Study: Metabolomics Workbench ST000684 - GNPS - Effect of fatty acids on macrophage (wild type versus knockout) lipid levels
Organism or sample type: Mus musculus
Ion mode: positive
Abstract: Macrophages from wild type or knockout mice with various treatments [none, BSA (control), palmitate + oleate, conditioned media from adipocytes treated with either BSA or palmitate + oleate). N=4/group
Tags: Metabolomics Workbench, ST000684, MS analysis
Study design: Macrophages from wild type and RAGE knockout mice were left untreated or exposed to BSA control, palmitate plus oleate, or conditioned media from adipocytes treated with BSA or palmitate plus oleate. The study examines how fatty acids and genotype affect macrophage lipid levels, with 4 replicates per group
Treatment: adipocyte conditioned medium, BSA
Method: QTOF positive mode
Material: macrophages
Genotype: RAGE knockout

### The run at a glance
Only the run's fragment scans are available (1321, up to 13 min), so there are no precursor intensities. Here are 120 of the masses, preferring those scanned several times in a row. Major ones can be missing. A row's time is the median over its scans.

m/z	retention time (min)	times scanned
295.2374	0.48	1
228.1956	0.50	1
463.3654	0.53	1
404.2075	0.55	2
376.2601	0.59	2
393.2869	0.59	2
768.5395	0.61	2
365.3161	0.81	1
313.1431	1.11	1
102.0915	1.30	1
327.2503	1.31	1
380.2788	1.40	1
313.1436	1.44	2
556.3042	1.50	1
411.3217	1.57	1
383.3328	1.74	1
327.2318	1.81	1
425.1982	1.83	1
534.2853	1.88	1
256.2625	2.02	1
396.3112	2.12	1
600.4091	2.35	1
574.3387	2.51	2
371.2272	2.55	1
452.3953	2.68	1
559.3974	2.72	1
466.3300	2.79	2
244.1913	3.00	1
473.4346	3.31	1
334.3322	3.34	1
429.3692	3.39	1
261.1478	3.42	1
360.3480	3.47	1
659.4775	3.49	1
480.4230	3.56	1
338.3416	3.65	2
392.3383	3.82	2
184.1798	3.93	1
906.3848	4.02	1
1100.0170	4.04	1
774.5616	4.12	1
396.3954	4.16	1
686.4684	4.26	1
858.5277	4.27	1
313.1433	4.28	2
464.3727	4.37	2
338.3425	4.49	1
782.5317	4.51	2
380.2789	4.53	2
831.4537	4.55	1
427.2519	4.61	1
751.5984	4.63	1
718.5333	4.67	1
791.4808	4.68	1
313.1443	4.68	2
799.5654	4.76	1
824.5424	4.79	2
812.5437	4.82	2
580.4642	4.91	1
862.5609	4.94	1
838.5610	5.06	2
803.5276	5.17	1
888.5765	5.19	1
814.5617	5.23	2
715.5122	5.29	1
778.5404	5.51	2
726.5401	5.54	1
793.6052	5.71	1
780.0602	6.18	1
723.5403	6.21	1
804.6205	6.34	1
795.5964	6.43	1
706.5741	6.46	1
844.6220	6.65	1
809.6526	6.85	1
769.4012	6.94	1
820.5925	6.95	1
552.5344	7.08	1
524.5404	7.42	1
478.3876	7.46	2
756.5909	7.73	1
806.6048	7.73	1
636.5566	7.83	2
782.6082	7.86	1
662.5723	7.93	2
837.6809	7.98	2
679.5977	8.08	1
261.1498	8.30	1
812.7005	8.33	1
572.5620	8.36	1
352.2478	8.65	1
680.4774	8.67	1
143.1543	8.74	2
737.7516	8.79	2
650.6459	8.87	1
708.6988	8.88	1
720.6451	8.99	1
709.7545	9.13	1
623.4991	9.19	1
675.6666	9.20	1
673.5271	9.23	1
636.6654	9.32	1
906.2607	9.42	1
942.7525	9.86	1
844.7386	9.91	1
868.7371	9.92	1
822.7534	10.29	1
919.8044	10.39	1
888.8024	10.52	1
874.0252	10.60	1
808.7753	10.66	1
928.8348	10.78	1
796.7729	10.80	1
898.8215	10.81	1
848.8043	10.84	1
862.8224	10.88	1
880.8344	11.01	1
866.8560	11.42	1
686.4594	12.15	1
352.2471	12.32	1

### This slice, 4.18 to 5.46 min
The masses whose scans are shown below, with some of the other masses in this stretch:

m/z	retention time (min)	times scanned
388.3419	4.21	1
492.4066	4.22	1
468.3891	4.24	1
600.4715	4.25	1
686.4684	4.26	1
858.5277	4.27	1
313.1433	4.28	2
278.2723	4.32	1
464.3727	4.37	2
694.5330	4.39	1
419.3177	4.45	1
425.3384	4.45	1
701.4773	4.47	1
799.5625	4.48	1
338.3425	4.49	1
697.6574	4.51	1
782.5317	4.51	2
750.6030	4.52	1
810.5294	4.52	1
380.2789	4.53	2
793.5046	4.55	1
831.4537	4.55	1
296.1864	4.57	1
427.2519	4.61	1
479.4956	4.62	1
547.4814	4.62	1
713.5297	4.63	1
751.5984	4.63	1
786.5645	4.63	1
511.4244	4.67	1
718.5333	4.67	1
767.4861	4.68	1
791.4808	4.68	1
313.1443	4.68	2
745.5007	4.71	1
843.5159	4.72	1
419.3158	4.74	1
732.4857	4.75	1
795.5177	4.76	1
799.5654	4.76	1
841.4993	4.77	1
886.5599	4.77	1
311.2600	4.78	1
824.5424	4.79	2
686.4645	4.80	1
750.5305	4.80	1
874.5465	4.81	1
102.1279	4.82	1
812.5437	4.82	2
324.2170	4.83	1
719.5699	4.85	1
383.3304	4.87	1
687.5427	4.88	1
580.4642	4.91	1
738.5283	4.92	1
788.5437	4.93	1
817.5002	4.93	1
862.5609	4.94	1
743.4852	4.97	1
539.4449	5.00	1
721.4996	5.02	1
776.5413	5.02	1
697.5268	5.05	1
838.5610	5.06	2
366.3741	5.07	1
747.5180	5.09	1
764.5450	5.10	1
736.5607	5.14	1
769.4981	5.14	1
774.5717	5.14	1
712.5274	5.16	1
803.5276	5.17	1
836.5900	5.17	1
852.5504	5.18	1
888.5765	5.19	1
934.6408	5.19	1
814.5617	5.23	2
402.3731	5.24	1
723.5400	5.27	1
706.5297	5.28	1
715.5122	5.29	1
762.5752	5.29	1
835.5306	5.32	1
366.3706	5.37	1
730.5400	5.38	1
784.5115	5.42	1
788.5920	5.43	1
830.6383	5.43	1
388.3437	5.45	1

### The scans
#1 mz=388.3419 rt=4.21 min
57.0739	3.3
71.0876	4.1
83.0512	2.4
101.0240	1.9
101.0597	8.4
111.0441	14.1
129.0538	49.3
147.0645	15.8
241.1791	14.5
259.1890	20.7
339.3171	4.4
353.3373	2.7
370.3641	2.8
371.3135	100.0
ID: [M+NH4]+ of C22H42O4, probably Di(2-ethylhexyl) adipate, CCCCC(CC)COC(=O)CCCCC(=O)OCC(CC)CCCC. Estimated probability 0.85. Class: Fatty Acyls.
Candidates for C22H42O4 [M+NH4]+, with the chance of each: Di(2-ethylhexyl) adipate, CCCCC(CC)COC(=O)CCCCC(=O)OCC(CC)CCCC 0.85; Dioctyl adipate, CCCCCCCCOC(=O)CCCCC(=O)OCCCCCCCC 0.07; other 0.08
Peaks: 371.3135 = C22H43O4+; 259.1890 = C14H27O4+ (piece *OC(=O)CCCCC(=O)OCC(CC)CCCC); 147.0645 = C6H11O4+; 129.0538 = C6H9O3+; 111.0441 = C6H7O2+; 101.0597 = C5H9O2+

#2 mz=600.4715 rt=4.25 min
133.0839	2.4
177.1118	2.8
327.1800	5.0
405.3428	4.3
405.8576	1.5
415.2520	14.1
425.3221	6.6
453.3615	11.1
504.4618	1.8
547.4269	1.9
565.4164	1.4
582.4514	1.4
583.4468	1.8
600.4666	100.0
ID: The ion is C30H66NO10+. A better scan would help confirm this.

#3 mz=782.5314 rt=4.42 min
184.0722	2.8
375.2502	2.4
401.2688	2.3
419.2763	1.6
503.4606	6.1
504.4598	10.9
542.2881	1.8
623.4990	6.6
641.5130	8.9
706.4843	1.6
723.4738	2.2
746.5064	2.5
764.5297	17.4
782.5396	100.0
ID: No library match. No formula scored well. Precursor loses 2 H2O to 746.5064, C2H8NO4P to 641.5130.

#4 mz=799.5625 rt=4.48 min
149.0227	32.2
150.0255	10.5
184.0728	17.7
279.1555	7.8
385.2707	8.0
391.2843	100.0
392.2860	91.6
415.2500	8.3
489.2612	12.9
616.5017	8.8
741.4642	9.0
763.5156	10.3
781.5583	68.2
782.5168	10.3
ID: Tentatively the lipid PC 36:4;O (C44H80NO9P, [M+H]+). What was isolated is the M+1 isotope of that ion. Estimated probability 0.54.

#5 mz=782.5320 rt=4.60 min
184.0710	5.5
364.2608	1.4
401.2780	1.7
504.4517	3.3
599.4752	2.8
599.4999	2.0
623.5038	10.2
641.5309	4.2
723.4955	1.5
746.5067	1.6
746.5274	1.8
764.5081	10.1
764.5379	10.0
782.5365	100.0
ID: Tentative composition C43H77NO9P+.

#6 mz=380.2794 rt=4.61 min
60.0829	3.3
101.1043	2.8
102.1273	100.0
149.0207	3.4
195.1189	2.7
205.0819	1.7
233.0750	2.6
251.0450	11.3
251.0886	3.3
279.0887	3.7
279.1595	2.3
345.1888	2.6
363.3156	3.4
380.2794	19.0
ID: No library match. Tentative formulas, best first: C22H38NO4+, score 0.32. By mass alone: 102.1273 C6H16N+.

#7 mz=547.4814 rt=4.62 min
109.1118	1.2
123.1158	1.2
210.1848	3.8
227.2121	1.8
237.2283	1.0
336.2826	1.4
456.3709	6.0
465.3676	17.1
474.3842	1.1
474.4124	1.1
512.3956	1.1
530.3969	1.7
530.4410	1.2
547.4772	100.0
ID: Tentative composition C32H64N2NaO3+. This ion alone may not settle the call.

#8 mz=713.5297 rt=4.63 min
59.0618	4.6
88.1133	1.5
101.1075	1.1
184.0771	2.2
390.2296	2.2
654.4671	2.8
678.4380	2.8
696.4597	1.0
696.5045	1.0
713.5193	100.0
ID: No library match. No formula scored well. Precursor loses NH3 to 696.5045. By mass alone: 101.1075 C5H13N2+.

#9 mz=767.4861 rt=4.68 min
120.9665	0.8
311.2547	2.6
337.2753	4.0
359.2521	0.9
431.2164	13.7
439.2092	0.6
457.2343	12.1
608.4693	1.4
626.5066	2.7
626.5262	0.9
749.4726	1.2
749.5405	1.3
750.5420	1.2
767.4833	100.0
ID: Tentative composition C40H73NaO10P+. Estimated probability 0.56.
Peaks: 767.4833 = precursor; 749.4726 = C40H71NaO9P+; 337.2753 = C21H37O3+; 311.2547 = C17H36NaO3+

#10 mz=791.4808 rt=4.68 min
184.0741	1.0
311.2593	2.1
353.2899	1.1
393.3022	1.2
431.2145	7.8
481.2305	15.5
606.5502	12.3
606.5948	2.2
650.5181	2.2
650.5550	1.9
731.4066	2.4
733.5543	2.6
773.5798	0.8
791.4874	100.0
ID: Tentative composition C42H73NaO10P+.
Peaks: 791.4874 = precursor; 481.2305 = C23H39NaO7P+; 393.3022 = C24H41O4+; 311.2593 = C19H35O3+

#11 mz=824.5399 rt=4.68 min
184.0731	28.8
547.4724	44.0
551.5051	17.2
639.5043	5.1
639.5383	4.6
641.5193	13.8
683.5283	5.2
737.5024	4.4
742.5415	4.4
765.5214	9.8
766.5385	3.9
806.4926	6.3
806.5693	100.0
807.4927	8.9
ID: Tentative composition C45H79NO10P+. A better scan would help confirm this. Estimated probability 0.63.
Peaks: 683.5283 = C43H71O6+; 639.5383 = C42H71O4+; 551.5051 = C35H67O4+; 547.4724 = C35H63O4+; 184.0731 = C5H15NO4P+

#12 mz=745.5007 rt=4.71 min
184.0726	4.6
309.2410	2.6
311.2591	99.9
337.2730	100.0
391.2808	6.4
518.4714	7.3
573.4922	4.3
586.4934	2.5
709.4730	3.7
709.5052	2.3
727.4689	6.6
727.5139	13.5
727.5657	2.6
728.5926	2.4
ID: C40H74O10P+; most likely C40H73O10P as [M+H]+. No structure assigned. Estimated probability 0.85. Class: Glycerophospholipids.
Peaks: 337.2730 = C21H37O3+; 311.2591 = C19H35O3+

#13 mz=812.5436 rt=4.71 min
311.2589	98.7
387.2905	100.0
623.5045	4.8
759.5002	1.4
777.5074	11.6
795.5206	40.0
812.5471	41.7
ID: Tentative composition C44H79NO10P+.
Peaks: 812.5471 = precursor; 795.5206 = C44H76O10P+; 777.5074 = C44H74O9P+; 387.2905 = C25H39O3+; 311.2589 = C19H35O3+

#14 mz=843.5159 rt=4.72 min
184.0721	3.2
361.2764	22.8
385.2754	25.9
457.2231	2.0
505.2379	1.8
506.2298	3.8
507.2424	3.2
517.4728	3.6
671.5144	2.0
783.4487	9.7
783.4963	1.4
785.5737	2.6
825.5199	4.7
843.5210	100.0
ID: Tentative composition C48H76O10P+.

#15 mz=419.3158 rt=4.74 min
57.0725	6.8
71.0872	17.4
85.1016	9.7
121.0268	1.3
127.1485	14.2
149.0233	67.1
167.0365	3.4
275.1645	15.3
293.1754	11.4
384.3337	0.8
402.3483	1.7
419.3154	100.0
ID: [M+H]+ of C26H42O4; probably Diisononyl phthalate, CC(C)CCCCCCOC(=O)c1ccccc1C(=O)OCCCCCCC(C)C or a near isomer. Estimated probability 0.76. Class: Benzene and substituted derivatives.
Peaks: 419.3154 = precursor; 293.1754 = C17H25O4+; 275.1645 = C17H23O3+; 149.0233 = C8H5O3+; 127.1485 = C9H19+; 85.1016 = C6H13+

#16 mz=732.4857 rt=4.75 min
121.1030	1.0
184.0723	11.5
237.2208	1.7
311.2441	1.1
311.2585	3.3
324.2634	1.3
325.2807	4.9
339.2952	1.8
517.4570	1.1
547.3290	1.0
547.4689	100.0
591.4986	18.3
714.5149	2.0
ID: C38H71NO10P+; most likely C38H70NO10P as [M+H]+. No structure assigned. Estimated probability 0.99. Class: Glycerophospholipids.
Peaks: 591.4986 = C37H67O5+; 547.4689 = C35H63O4+; 184.0723 = C5H15NO4P+

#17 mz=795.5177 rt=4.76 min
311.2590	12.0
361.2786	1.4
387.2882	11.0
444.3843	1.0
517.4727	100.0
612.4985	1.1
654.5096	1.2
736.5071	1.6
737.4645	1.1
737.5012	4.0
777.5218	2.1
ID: C44H76O10P+; most likely C44H75O10P as [M+H]+. No structure assigned. Estimated probability 0.95.
Peaks: 517.4727 = C31H66O3P+; 387.2882 = C25H39O3+; 311.2590 = C19H35O3+

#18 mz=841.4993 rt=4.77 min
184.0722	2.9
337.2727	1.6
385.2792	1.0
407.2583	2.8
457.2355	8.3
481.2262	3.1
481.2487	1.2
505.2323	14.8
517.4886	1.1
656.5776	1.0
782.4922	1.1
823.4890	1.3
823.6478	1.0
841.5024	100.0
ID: Tentative composition C46H75NaO10P+.
Peaks: 841.5024 = precursor; 823.4890 = C46H73NaO9P+

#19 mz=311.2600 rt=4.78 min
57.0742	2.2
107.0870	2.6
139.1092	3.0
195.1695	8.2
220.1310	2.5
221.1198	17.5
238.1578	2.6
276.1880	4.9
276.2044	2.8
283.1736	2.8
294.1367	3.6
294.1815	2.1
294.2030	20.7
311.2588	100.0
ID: Tentative composition C19H35O3+. May be an in-source fragment.

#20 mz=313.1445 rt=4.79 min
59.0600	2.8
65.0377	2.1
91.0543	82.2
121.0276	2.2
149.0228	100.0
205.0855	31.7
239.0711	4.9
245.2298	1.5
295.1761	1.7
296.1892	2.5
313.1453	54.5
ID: [M+H]+ of C19H20O4; probably Benzyl butyl phthalate, CCCCOC(=O)c1ccccc1C(=O)OCc1ccccc1 or a near isomer. Estimated probability 0.81. Class: Benzene and substituted derivatives.
Candidates for C19H20O4 [M+H]+, with the chance of each: Benzyl butyl phthalate, CCCCOC(=O)c1ccccc1C(=O)OCc1ccccc1 0.45; other 0.55
Peaks: 313.1453 = precursor; 239.0711 = C15H11O3+; 205.0855 = C12H13O3+; 149.0228 = C8H5O3+; 91.0543 = C7H7+

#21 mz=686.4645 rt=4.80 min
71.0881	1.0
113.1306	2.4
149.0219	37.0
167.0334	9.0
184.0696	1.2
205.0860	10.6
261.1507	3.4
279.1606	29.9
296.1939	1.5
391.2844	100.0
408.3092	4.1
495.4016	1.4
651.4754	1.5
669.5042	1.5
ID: Tentative composition C40H64NO8+. This ion alone may not settle the call. Estimated probability 0.65.
Peaks: 408.3092 = C24H42NO4+; 391.2844 = C24H39O4+; 279.1606 = C16H23O4+; 205.0860 = C12H13O3+; 167.0334 = C8H7O4+

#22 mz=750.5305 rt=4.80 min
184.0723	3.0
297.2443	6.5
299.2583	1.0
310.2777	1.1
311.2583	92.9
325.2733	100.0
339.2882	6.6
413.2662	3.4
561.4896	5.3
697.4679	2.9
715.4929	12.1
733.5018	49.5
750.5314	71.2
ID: C39H77NO10P+; most likely C39H73O10P as [M+NH4]+. No structure assigned. Estimated probability 0.79.
Peaks: 750.5314 = precursor; 733.5018 = C39H74O10P+; 715.4929 = C39H72O9P+; 561.4896 = C36H65O4+; 339.2882 = C21H39O3+; 325.2733 = C20H37O3+; 311.2583 = C19H35O3+

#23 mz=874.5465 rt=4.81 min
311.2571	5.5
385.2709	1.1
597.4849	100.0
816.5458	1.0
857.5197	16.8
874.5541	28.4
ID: Lipid: PI 36:5 (C45H77O13P, [M+NH4]+).
Peaks: 857.5197 = C45H78O13P+; 311.2571 = C19H35O3+

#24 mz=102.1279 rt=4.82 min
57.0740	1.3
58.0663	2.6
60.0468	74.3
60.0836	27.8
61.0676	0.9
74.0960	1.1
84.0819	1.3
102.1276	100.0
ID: Tentative composition C6H16N+. May be an in-source fragment.

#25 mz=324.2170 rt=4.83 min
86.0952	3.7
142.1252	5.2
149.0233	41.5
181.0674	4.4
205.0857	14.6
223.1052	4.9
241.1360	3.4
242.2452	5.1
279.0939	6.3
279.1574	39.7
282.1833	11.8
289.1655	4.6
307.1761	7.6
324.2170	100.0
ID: The ion is C18H30NO4+. Estimated probability 0.91.
Peaks: 324.2170 = precursor; 282.1833 = C16H26O4+•; 279.1574 = C16H23O4+; 149.0233 = C8H5O3+

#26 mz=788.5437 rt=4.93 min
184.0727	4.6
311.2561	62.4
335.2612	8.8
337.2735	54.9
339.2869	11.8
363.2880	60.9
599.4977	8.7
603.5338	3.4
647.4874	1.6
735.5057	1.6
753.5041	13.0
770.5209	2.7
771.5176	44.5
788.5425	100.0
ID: C42H79NO10P+; most likely C42H75O10P as [M+NH4]+. No structure assigned. Estimated probability 0.91. Class: Glycerophospholipids.
Peaks: 788.5425 = precursor; 771.5176 = C42H76O10P+; 753.5041 = C42H74O9P+; 603.5338 = C39H71O4+; 363.2880 = C23H39O3+; 339.2869 = C21H39O3+; 337.2735 = C21H37O3+; 335.2612 = C24H33N+•; 311.2561 = C19H35O3+; 184.0727 = C5H15NO4P+

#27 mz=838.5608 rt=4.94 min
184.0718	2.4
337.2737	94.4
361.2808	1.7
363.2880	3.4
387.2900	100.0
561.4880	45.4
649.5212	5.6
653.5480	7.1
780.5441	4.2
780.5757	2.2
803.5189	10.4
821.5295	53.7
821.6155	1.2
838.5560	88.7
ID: The ion is C46H81NO10P+. Estimated probability 0.98.
Peaks: 838.5560 = precursor; 821.5295 = C46H78O10P+; 803.5189 = C46H76O9P+; 561.4880 = C36H65O4+; 387.2900 = C25H39O3+; 337.2737 = C21H37O3+

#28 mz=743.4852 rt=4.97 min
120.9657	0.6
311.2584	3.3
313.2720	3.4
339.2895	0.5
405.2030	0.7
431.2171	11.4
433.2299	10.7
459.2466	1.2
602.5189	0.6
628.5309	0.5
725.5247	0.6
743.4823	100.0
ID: Tentative composition C38H73NaO10P+. A better scan would help confirm this. Estimated probability 0.77.
Peaks: 743.4823 = precursor; 459.2466 = C21H41NaO7P+; 433.2299 = C19H39NaO7P+; 339.2895 = C21H39O3+; 313.2720 = C19H37O3+; 311.2584 = C19H35O3+

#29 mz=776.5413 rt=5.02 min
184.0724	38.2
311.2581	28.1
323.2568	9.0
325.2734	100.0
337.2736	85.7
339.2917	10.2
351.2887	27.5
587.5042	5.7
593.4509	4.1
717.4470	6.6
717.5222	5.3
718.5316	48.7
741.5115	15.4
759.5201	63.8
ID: The ion is C41H79NO10P+. Estimated probability 0.92. Class: Glycerophospholipids.
Peaks: 759.5201 = C41H76O10P+; 593.4509 = C32H66O7P+; 587.5042 = C38H67O4+; 351.2887 = C22H39O3+; 339.2917 = C24H37N+•; 337.2736 = C21H37O3+; 325.2734 = C20H37O3+; 323.2568 = C20H35O3+; 311.2581 = C19H35O3+; 184.0724 = C5H15NO4P+

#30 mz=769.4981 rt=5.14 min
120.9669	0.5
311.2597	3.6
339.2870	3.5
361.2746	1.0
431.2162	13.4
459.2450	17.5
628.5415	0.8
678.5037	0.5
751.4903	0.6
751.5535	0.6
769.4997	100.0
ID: C40H75NaO10P+; most likely C40H75O10P as [M+Na]+. No structure assigned. Estimated probability 0.91. Class: Glycerophospholipids.
Peaks: 769.4997 = precursor; 459.2450 = C21H41NaO7P+; 361.2746 = C23H37O3+; 311.2597 = C19H35O3+

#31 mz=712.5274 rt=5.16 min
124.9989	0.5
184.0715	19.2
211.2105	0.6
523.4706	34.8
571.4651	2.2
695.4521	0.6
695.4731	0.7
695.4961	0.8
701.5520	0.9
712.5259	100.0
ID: ether phosphatidylcholine; PC O-32:4; C40H74NO7P; [M+H]+. Sum composition; the individual chains are not resolved.
Peaks: 712.5259 = precursor; 523.4706 = C33H63O4+

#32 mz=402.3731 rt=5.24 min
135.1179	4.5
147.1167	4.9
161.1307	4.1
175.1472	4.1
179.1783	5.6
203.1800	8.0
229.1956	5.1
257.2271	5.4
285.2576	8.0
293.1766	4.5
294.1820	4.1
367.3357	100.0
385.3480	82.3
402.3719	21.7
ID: The ion is C27H48NO+. Estimated probability 1.00. Class: Steroids and steroid derivatives.
Peaks: 402.3719 = precursor; 385.3480 = C27H45O+; 367.3357 = C27H43+; 285.2576 = C21H33+; 257.2271 = C19H29+; 229.1956 = C17H25+; 203.1800 = C15H23+; 179.1783 = C13H23+; 175.1472 = C13H19+; 147.1167 = C11H15+

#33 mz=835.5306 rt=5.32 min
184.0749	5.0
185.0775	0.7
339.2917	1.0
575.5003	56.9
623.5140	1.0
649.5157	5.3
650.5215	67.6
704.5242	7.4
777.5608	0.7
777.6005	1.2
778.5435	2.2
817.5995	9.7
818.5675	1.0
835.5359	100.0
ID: C43H80O13P+; most likely C43H79O13P as [M+H]+. No structure assigned. Estimated probability 0.91. Class: Glycerophospholipids.
Peaks: 835.5359 = precursor; 704.5242 = C42H72O8+•; 649.5157 = C36H74O7P+; 575.5003 = C37H67O4+

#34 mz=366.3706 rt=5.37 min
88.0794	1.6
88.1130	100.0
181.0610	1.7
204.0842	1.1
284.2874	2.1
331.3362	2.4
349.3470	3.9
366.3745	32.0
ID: Tentative composition C24H48NO+. Estimated probability 0.75.
Candidates for C24H47NO [M+H]+, with the chance of each: N-pentylnonadec-9-enamide, CCCCCCCCCC=CCCCCCCCC(=O)NCCCCC 0.12; other 0.88
Peaks: 366.3745 = precursor; 88.1130 = C5H14N+

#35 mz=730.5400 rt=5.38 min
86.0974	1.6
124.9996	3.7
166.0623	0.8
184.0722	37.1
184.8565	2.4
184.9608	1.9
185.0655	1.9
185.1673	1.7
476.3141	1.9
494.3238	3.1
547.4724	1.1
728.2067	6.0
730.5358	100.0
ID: Level 3: PC 32:2 | C40H76NO8P | [M+H]+. Only the total of carbons and double bonds is known.
Peaks: 730.5358 = precursor; 494.3238 = C24H49NO7P+; 476.3141 = C24H47NO6P+; 184.0722 = C5H15NO4P+; 124.9996 = C2H6O4P+; 86.0974 = C5H12N+

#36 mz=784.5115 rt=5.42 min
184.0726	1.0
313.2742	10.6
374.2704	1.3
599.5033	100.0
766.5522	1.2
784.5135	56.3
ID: PS 36:4, C42H74NO10P, [M+H]+; phosphatidylserine by its class-specific fragments. Only the total of carbons and double bonds is known.
Peaks: 784.5135 = precursor; 599.5033 = C39H67O4+; 313.2742 = C19H37O3+

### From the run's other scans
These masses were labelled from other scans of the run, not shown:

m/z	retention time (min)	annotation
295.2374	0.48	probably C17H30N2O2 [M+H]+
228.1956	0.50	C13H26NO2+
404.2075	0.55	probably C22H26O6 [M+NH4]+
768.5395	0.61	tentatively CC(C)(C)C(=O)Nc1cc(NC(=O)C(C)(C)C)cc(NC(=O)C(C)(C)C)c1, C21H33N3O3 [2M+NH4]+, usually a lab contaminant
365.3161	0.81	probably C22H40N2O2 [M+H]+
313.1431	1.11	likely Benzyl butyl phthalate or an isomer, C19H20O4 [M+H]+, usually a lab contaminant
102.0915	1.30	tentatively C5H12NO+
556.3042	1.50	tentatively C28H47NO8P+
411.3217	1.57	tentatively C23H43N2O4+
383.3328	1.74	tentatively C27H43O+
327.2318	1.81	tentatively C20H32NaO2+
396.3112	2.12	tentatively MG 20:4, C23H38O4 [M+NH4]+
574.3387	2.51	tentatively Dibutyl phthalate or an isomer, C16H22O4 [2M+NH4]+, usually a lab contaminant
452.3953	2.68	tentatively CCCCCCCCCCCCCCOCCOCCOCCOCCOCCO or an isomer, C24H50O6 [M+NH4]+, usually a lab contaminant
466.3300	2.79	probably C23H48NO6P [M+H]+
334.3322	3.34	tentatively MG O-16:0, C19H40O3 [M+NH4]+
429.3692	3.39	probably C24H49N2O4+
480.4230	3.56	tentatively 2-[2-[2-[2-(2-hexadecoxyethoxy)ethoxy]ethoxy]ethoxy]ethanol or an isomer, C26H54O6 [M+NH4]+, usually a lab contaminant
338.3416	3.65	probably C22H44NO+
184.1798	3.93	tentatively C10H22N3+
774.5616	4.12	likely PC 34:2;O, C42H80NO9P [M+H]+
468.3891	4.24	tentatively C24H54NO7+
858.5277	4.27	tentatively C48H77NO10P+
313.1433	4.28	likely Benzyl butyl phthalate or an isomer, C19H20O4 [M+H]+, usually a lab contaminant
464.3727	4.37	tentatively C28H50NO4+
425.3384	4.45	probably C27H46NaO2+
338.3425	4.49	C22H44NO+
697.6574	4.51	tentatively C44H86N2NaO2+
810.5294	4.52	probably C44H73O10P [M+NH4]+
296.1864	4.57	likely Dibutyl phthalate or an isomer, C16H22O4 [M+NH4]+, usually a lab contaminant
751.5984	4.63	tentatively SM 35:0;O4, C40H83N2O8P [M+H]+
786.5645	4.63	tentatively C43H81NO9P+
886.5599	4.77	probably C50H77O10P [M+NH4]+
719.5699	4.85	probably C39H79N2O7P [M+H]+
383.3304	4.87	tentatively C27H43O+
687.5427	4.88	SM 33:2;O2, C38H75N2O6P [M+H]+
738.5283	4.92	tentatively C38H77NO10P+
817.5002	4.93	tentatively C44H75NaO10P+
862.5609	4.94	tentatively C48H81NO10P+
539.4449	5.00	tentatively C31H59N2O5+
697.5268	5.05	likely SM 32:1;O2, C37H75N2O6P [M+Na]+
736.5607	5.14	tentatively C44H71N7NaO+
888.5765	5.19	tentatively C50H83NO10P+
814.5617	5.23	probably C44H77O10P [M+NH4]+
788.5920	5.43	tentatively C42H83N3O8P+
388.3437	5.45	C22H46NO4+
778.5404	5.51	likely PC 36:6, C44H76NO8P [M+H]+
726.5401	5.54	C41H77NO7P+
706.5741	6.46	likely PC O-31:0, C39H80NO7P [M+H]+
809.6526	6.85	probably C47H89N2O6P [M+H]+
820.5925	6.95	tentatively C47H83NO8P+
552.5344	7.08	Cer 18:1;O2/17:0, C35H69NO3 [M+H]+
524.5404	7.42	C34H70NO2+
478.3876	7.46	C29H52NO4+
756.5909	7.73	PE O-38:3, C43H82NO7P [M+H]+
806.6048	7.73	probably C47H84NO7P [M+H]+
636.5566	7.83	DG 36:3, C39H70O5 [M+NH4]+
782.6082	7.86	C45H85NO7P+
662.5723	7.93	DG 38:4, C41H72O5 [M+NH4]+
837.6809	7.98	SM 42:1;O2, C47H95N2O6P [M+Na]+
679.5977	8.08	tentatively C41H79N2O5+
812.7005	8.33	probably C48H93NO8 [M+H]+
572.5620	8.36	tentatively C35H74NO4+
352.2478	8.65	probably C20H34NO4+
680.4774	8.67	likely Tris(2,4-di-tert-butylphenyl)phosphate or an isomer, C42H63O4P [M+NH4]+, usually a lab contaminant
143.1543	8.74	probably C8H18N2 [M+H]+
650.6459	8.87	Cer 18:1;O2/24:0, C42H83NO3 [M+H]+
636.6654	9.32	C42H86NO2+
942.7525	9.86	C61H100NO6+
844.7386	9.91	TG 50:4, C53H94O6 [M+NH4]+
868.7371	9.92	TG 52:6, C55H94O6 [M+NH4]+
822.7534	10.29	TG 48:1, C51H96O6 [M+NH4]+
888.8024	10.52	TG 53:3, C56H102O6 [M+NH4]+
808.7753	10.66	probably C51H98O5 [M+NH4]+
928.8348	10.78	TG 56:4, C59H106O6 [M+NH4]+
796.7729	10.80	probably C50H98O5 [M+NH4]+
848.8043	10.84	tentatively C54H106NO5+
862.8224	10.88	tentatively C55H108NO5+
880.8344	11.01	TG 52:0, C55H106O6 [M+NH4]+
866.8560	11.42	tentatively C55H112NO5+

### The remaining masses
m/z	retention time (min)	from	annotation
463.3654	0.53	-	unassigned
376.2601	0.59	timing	probably [M+H]+ of the molecule that gives 768.5395 (C21H33N3O3), usually a lab contaminant
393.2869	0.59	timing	probably [M+NH4]+ of the molecule that gives 768.5395 (C21H33N3O3), usually a lab contaminant
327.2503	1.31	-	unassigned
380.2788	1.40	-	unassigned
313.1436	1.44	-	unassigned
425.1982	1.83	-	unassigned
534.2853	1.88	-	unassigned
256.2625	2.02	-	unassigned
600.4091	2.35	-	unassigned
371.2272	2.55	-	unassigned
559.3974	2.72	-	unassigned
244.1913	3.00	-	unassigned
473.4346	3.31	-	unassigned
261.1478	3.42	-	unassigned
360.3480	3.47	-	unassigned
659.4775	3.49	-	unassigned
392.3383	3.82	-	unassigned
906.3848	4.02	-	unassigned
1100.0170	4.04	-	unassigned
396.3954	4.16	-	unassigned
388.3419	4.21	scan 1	likely Di(2-ethylhexyl) adipate, C22H42O4 [M+NH4]+, usually a lab contaminant
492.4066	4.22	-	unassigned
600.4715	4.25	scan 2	probably C30H66NO10+
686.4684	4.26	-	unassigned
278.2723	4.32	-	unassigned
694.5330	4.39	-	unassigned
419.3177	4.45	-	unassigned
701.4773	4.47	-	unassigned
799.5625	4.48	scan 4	perhaps an isotope peak of C44H81NO9P+
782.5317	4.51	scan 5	tentatively C43H77NO9P+
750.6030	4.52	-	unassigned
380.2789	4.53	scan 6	unassigned
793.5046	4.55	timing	probably [M+H]+ of the molecule that gives 810.5294 (C44H73O10P)
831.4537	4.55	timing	probably [M+K]+ of the molecule that gives 810.5294 (C44H73O10P)
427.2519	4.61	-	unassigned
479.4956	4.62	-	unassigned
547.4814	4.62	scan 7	tentatively C32H64N2NaO3+
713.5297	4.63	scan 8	unassigned
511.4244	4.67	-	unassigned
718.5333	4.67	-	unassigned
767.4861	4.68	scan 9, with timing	probably [M+Na]+ of the molecule that gives 745.5007 (C40H73O10P)
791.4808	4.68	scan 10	tentatively C42H73NaO10P+
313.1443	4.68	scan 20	likely Benzyl butyl phthalate or an isomer, C19H20O4 [M+H]+, usually a lab contaminant
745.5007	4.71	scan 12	probably C40H73O10P [M+H]+
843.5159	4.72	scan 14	tentatively C48H76O10P+
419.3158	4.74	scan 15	likely Diisononyl phthalate or an isomer, C26H42O4 [M+H]+, usually a lab contaminant
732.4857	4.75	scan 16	probably C38H70NO10P [M+H]+
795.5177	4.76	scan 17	probably C44H75O10P [M+H]+
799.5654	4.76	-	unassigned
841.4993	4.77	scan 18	tentatively C46H75NaO10P+
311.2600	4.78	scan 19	tentatively C19H35O3+
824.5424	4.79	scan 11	tentatively C45H79NO10P+
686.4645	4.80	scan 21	tentatively C40H64NO8+
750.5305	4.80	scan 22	probably C39H73O10P [M+NH4]+
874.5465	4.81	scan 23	PI 36:5, C45H77O13P [M+NH4]+
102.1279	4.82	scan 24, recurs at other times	tentatively C6H16N+ (perhaps background, or a peak's tail)
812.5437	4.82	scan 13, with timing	probably [M+NH4]+ of the molecule that gives 795.5177 (C44H75O10P)
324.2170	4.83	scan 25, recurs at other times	C18H30NO4+ (perhaps background, or a peak's tail)
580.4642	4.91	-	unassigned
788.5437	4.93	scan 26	probably C42H75O10P [M+NH4]+
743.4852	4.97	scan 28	tentatively C38H73NaO10P+
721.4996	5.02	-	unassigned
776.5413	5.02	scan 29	C41H79NO10P+
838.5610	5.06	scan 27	C46H81NO10P+
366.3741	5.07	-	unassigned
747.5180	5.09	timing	probably [M+H]+ of the molecule that gives 769.4981 (C40H75O10P)
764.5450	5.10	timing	probably [M+NH4]+ of the molecule that gives 769.4981 (C40H75O10P)
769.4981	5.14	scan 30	probably C40H75O10P [M+Na]+
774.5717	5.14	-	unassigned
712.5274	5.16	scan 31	PC O-32:4, C40H74NO7P [M+H]+
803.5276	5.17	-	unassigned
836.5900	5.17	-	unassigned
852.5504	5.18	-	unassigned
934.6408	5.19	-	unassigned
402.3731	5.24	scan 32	C27H48NO+
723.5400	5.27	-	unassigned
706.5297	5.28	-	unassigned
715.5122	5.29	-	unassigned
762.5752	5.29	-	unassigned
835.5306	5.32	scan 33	probably C43H79O13P [M+H]+
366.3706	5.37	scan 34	tentatively C24H48NO+
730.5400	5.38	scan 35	PC 32:2, C40H76NO8P [M+H]+
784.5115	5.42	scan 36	PS 36:4, C42H74NO10P [M+H]+
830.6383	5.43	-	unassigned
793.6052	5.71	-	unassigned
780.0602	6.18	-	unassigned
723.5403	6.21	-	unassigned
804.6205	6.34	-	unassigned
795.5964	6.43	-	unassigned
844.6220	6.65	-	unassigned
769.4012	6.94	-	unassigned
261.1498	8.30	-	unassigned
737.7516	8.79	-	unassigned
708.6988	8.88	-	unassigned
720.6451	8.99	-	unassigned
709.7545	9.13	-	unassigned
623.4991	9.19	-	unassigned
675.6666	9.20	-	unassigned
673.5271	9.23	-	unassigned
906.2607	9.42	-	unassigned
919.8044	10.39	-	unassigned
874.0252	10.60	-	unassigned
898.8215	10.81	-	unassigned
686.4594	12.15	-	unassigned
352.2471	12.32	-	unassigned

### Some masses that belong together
- At 0.61 min, 3 masses probably come from one molecule, tentatively CC(C)(C)C(=O)Nc1cc(NC(=O)C(C)(C)C)cc(NC(=O)C(C)(C)C)c1 (C21H33N3O3), usually a lab contaminant: 768.5395 [2M+NH4]+, 376.2601 [M+H]+ and 393.2869 [M+NH4]+.
- At 4.52 min, 3 masses probably come from one molecule, C44H73O10P: 810.5294 [M+NH4]+, 793.5046 [M+H]+ and 831.4537 [M+K]+.
- At 4.71 min, 2 masses probably come from one molecule, C40H73O10P: 745.5007 [M+H]+ and 767.4861 [M+Na]+.
- At 4.76 min, 2 masses probably come from one molecule, C44H75O10P: 795.5177 [M+H]+ and 812.5437 [M+NH4]+.
- At 5.14 min, 3 masses probably come from one molecule, C40H75O10P: 769.4981 [M+Na]+, 747.5180 [M+H]+ and 764.5450 [M+NH4]+.